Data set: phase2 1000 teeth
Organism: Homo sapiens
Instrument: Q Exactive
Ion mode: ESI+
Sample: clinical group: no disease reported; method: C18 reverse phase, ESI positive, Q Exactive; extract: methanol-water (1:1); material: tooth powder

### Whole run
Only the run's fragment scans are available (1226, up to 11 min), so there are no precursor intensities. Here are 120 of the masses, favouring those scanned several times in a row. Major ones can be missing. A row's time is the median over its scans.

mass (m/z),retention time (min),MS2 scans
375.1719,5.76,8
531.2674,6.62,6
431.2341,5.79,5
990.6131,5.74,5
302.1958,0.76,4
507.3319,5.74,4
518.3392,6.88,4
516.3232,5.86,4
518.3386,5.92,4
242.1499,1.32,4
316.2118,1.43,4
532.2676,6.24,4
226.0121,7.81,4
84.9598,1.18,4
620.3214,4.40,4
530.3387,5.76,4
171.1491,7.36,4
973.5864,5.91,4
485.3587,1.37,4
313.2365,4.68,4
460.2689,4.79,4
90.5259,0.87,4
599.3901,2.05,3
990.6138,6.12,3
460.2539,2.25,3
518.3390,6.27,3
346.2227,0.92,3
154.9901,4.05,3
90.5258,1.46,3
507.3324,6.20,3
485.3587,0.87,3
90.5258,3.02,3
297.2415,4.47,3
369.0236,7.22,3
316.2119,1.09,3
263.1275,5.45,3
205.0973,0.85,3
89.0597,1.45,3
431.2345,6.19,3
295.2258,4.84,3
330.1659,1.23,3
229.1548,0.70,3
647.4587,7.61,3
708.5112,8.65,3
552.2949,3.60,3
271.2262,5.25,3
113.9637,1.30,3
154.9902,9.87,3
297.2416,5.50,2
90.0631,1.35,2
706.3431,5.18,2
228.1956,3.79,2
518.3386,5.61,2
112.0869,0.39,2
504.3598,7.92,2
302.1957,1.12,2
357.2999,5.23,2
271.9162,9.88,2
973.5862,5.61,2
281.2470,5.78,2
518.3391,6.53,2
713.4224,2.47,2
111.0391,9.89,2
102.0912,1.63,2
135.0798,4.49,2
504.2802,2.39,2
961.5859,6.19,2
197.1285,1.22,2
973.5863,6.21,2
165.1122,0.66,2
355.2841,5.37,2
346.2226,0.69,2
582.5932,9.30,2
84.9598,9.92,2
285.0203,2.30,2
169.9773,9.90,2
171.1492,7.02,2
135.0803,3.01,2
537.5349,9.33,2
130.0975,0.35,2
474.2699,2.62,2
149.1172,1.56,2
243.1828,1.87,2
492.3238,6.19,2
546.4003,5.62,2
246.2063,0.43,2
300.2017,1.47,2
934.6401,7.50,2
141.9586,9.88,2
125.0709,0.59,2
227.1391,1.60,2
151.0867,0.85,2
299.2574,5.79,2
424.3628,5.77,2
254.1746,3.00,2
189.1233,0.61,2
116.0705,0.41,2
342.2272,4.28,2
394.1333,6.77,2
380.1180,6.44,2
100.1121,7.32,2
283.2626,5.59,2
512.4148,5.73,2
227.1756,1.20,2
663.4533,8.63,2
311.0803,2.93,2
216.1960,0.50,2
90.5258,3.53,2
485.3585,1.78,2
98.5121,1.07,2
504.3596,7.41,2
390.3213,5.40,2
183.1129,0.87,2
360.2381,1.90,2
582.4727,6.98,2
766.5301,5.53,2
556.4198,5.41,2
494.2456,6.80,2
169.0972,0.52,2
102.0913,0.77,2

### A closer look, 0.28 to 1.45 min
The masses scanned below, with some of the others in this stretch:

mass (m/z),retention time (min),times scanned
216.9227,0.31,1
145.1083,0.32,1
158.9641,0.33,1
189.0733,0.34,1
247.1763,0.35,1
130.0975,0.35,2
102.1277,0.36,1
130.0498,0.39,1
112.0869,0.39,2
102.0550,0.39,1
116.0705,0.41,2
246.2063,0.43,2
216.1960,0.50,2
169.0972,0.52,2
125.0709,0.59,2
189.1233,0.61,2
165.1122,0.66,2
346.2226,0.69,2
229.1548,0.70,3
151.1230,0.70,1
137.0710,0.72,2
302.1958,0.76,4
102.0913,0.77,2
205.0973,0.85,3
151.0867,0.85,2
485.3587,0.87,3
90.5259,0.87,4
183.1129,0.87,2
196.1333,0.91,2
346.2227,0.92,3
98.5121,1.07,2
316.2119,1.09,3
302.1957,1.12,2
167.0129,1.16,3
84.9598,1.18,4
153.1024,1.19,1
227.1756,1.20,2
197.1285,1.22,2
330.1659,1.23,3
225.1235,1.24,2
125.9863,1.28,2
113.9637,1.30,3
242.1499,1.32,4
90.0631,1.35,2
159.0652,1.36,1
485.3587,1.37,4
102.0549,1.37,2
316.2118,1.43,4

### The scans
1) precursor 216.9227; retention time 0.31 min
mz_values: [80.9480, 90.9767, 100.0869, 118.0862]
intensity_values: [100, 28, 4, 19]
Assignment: Reads as salt cluster ion (C2O2ClF3Na3+). Estimated probability 0.97.

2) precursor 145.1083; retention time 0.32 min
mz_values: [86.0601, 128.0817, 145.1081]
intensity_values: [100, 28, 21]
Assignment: Likely 4-guanidinobutanamide, NC(=O)CCCN=C(N)N (C5H12N4O, [M+H]+). Estimated probability 0.86.
Structure candidates for C5H12N4O [M+H]+, most likely first:
- 4-guanidinobutanamide, NC(=O)CCCN=C(N)N: 0.86
- 4-(hydrazinylmethylideneamino)butanamide, NN=CNCCCC(N)=O: 0.04
- not listed: 0.10
Fragment ions:
- 86.0601 C4H8NO+ (loss of CH5N3)
- 128.0817 C5H10N3O+ (loss of NH3)
- 145.1081 C5H13N4O+ (precursor)

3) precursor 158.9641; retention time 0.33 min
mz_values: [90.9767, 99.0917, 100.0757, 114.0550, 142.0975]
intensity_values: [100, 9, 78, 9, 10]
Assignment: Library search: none. Formula: undetermined.

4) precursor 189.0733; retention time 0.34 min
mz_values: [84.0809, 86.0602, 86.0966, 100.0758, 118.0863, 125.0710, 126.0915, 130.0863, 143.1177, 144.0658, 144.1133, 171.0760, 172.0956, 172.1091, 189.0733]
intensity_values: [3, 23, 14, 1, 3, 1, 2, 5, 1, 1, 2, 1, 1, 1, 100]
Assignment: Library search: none. Formula: undetermined. Low-mass fragments fit 144.0658 C6H10NO3+, 86.0602 C4H8NO+, 84.0809 C5H10N+.

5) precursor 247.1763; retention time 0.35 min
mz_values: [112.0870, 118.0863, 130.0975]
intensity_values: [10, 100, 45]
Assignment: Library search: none. Tentative formulas, best first: C10H23N4O3+, score 0.62. The first would be C10H22N4O3 as [M+H]+. If C10H23N4O3+: peaks explained: 130.0975 C5H12N3O+, 118.0863 C5H12NO2+, 112.0870 C5H10N3+.

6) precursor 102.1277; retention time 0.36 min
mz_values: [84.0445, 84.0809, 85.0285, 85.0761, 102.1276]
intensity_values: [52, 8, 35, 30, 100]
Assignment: Best ion formula, uncertain: C6H16N+.

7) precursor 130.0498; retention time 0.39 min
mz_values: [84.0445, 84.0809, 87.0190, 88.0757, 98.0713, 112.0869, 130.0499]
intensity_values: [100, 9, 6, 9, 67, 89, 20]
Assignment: Likely Pyroglutamic acid, O=C1CCC(C(=O)O)N1 (C5H7NO3, [M+H]+).

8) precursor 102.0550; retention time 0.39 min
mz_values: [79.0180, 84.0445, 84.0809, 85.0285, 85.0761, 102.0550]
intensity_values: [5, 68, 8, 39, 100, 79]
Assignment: Ion C4H8NO2+, likely [M+H]+ of C4H7NO2; structure open. Estimated probability 0.92.
Structure candidates, most likely first:
- 4-aminobut-2-enoic acid, NCC=CC(=O)O as [M+H]+: 0.08
- .gamma.-Amino-.beta.-hydroxybutyric acid, NCC(O)CC(=O)O as [M+H-H2O]+: 0.06
- 2-aminocyclopropane-1-carboxylic acid, NC1CC1C(=O)O as [M+H]+: 0.04
- not listed: 0.82
Fragment ions:
- 84.0445 C4H6NO+ (loss of H2O)
- 85.0285 C4H5O2+ (loss of NH3)
- 102.0550 C4H8NO2+ (precursor)

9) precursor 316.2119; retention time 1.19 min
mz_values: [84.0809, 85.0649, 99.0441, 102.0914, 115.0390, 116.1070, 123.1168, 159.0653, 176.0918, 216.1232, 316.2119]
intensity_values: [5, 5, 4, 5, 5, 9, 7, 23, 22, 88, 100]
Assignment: [M+H]+ of C16H29NO5; best candidate, uncertain: COC(=O)CCC(=O)OCCN1C(C)(C)CC(O)CC1(C)C. Estimated probability 0.66.
Structure candidates for C16H29NO5 [M+H]+, most likely first:
- COC(=O)CCC(=O)OCCN1C(C)(C)CC(O)CC1(C)C: 0.66
- C=C(CC(=O)OC)OOCCN1C(C)(C)CC(O)CC1(C)C: 0.06
- COC(=O)CCC(=O)OCCN1C(C)(C)CCC(O)C1(C)C: 0.03
- not listed: 0.25
Fragment ions:
- 84.0809 C5H10N+
- 85.0649 C5H9O+
- 99.0441 C5H7O2+
- 102.0914 C5H12NO+
- 115.0390 C5H7O3+
- 116.1070 C6H14NO+
- 123.1168 C9H15+
- 159.0653 C7H11O4+
- 176.0918 C7H14NO4+
- 216.1232 C10H18NO4+
- 316.2119 C16H30NO5+ (precursor)

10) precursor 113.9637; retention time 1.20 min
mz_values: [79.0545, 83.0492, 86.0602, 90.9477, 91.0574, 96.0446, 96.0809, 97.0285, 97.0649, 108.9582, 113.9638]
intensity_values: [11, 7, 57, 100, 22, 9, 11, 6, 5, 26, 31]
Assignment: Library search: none. Formula: undetermined.

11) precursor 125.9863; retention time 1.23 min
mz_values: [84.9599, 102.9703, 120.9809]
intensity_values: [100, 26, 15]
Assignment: Reads as calcium adduct ion (CaC3H4NO2+). Estimated probability 0.65.

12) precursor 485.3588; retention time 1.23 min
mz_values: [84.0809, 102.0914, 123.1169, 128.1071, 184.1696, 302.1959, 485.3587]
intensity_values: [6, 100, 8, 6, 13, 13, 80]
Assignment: Likely CC1(C)CC(OC(=O)CCC(=O)OC2CC(C)(C)N(CCO)C(C)(C)C2)CC(C)(C)N1CCO (C26H48N2O6, [M+H]+). Estimated probability 0.72. Likely class: Piperidines.
Structure candidates for C26H48N2O6 [M+H]+, most likely first:
- CC1(C)CC(OC(=O)CCC(=O)OC2CC(C)(C)N(CCO)C(C)(C)C2)CC(C)(C)N1CCO: 0.72
- CCON1C(C)(C)CC(OC(=O)CCC(=O)OC2CC(C)(C)N(OCC)C(C)(C)C2)CC1(C)C: 0.04
- not listed: 0.24
Fragment ions:
- 84.0809 C5H10N+ tetrahydropyridinium (piperidine type)
- 102.0914 C5H12NO+
- 123.1169 C9H15+
- 128.1071 C7H14NO+
- 184.1696 C11H22NO+
- 302.1959 C15H28NO5+
- 485.3587 C26H49N2O6+ (precursor)

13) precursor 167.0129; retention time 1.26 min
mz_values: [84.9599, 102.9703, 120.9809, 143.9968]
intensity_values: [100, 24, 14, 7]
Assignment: Likely inorganic or metal-containing ion. Estimated probability 0.80.

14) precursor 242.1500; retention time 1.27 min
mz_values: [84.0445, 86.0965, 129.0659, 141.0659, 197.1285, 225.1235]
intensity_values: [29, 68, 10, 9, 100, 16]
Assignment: Tentatively CC(C)CC1NC(=O)C(CCC(N)=O)NC1=O or a related isomer (C11H19N3O3, [M+H]+). Estimated probability 0.63. Likely class: Carboxylic acids and derivatives.
Fragment ions:
- 84.0445 C4H6NO+
- 86.0965 C5H12N+
- 129.0659 C5H9N2O2+
- 141.0659 C6H9N2O2+
- 197.1285 C10H17N2O2+ (loss of CH3NO)
- 225.1235 C11H17N2O3+ (loss of NH3)

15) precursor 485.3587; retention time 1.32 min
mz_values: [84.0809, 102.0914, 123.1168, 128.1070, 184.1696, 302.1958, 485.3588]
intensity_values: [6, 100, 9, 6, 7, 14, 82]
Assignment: Likely CC1(C)CC(OC(=O)CCC(=O)OC2CC(C)(C)N(CCO)C(C)(C)C2)CC(C)(C)N1CCO (C26H48N2O6, [M+H]+). Estimated probability 0.72. Likely class: Piperidines.
Structure candidates for C26H48N2O6 [M+H]+, most likely first:
- CC1(C)CC(OC(=O)CCC(=O)OC2CC(C)(C)N(CCO)C(C)(C)C2)CC(C)(C)N1CCO: 0.72
- CCON1C(C)(C)CC(OC(=O)CCC(=O)OC2CC(C)(C)N(OCC)C(C)(C)C2)CC1(C)C: 0.04
- not listed: 0.24
Fragment ions:
- 84.0809 C5H10N+ tetrahydropyridinium (piperidine type)
- 102.0914 C5H12NO+
- 123.1168 C9H15+
- 128.1070 C7H14NO+
- 184.1696 C11H22NO+
- 302.1958 C15H28NO5+
- 485.3588 C26H49N2O6+ (precursor)

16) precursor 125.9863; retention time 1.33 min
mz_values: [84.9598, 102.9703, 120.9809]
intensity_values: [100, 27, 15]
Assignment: Reads as calcium adduct ion (CaC3H4NO2+). Estimated probability 0.65.

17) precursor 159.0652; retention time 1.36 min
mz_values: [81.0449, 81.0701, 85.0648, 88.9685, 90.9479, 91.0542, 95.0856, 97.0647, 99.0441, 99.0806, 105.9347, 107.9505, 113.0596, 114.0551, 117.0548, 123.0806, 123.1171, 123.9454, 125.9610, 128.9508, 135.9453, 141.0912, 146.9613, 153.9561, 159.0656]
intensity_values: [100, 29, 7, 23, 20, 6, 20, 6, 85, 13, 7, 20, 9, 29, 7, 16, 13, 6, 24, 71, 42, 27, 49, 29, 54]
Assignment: Ion formula C7H11O4+; adduct and structure open. This scan alone may not settle the call.

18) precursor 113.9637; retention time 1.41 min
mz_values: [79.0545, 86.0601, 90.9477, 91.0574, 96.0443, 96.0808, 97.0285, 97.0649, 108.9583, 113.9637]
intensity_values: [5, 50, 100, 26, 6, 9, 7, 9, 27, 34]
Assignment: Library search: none. Formula: undetermined.

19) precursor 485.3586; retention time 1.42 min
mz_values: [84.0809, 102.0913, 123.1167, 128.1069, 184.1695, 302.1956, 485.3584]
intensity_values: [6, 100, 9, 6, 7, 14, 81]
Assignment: Likely CC1(C)CC(OC(=O)CCC(=O)OC2CC(C)(C)N(CCO)C(C)(C)C2)CC(C)(C)N1CCO (C26H48N2O6, [M+H]+). Estimated probability 0.72. Likely class: Piperidines.
Structure candidates for C26H48N2O6 [M+H]+, most likely first:
- CC1(C)CC(OC(=O)CCC(=O)OC2CC(C)(C)N(CCO)C(C)(C)C2)CC(C)(C)N1CCO: 0.72
- CCON1C(C)(C)CC(OC(=O)CCC(=O)OC2CC(C)(C)N(OCC)C(C)(C)C2)CC1(C)C: 0.04
- not listed: 0.24
Fragment ions:
- 84.0809 C5H10N+ tetrahydropyridinium (piperidine type)
- 102.0913 C5H12NO+
- 123.1167 C9H15+
- 128.1069 C7H14NO+
- 184.1695 C11H22NO+
- 302.1956 C15H28NO5+
- 485.3584 C26H49N2O6+ (precursor)

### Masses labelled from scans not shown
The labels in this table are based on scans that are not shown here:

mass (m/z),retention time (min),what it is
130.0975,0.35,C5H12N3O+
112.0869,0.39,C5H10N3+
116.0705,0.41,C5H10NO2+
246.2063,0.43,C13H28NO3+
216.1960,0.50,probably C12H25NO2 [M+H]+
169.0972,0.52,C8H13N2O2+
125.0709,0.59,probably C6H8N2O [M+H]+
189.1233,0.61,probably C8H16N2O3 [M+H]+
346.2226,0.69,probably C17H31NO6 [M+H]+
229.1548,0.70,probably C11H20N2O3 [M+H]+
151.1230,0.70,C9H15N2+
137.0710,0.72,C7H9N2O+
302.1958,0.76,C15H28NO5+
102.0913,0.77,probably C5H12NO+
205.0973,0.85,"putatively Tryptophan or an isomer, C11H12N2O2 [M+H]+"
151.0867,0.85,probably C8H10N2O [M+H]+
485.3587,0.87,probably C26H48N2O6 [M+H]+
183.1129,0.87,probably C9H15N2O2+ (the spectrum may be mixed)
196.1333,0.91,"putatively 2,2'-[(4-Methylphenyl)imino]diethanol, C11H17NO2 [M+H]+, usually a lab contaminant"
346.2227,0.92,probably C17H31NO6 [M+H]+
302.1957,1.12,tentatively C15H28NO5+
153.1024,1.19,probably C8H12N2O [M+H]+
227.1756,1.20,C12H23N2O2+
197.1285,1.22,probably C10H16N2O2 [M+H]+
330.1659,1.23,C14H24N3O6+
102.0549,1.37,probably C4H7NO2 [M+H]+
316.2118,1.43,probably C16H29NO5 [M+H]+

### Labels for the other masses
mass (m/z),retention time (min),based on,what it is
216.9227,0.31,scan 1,probably a salt cluster ion
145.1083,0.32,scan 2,"likely 4-guanidinobutanamide, C5H12N4O [M+H]+"
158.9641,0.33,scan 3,unknown
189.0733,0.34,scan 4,unknown
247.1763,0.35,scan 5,unknown
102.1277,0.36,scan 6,tentatively C6H16N+
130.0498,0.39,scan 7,"likely Pyroglutamic acid, C5H7NO3 [M+H]+"
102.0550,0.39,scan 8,probably C4H7NO2 [M+H]+
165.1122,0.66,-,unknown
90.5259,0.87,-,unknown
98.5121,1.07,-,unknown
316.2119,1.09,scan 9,"tentatively COC(=O)CCC(=O)OCCN1C(C)(C)CC(O)CC1(C)C, C16H29NO5 [M+H]+, usually a lab contaminant"
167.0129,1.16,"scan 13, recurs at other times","probably an inorganic or metal-containing ion (perhaps background, or a peak's tail)"
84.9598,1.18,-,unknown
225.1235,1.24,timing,probably [M+H-NH3]+ of the molecule that gives 242.1499 (tentatively CC(C)CC1NC(=O)C(CCC(N)=O)NC1=O or an isomer)
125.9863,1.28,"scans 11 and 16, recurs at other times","probably a calcium adduct ion (perhaps background, or a peak's tail)"
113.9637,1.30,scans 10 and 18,unknown
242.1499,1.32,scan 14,"tentatively CC(C)CC1NC(=O)C(CCC(N)=O)NC1=O or an isomer, C11H19N3O3 [M+H]+"
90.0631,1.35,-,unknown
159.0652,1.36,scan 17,probably C7H11O4+
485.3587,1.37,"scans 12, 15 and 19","likely CC1(C)CC(OC(=O)CCC(=O)OC2CC(C)(C)N(CCO)C(C)(C)C2)CC(C)(C)N1CCO, C26H48N2O6 [M+H]+, usually a lab contaminant"

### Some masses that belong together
- At 1.32 min, 2 masses probably come from one molecule, tentatively CC(C)CC1NC(=O)C(CCC(N)=O)NC1=O or an isomer (C11H19N3O3): 242.1499 [M+H]+ and 225.1235 [M+H-NH3]+.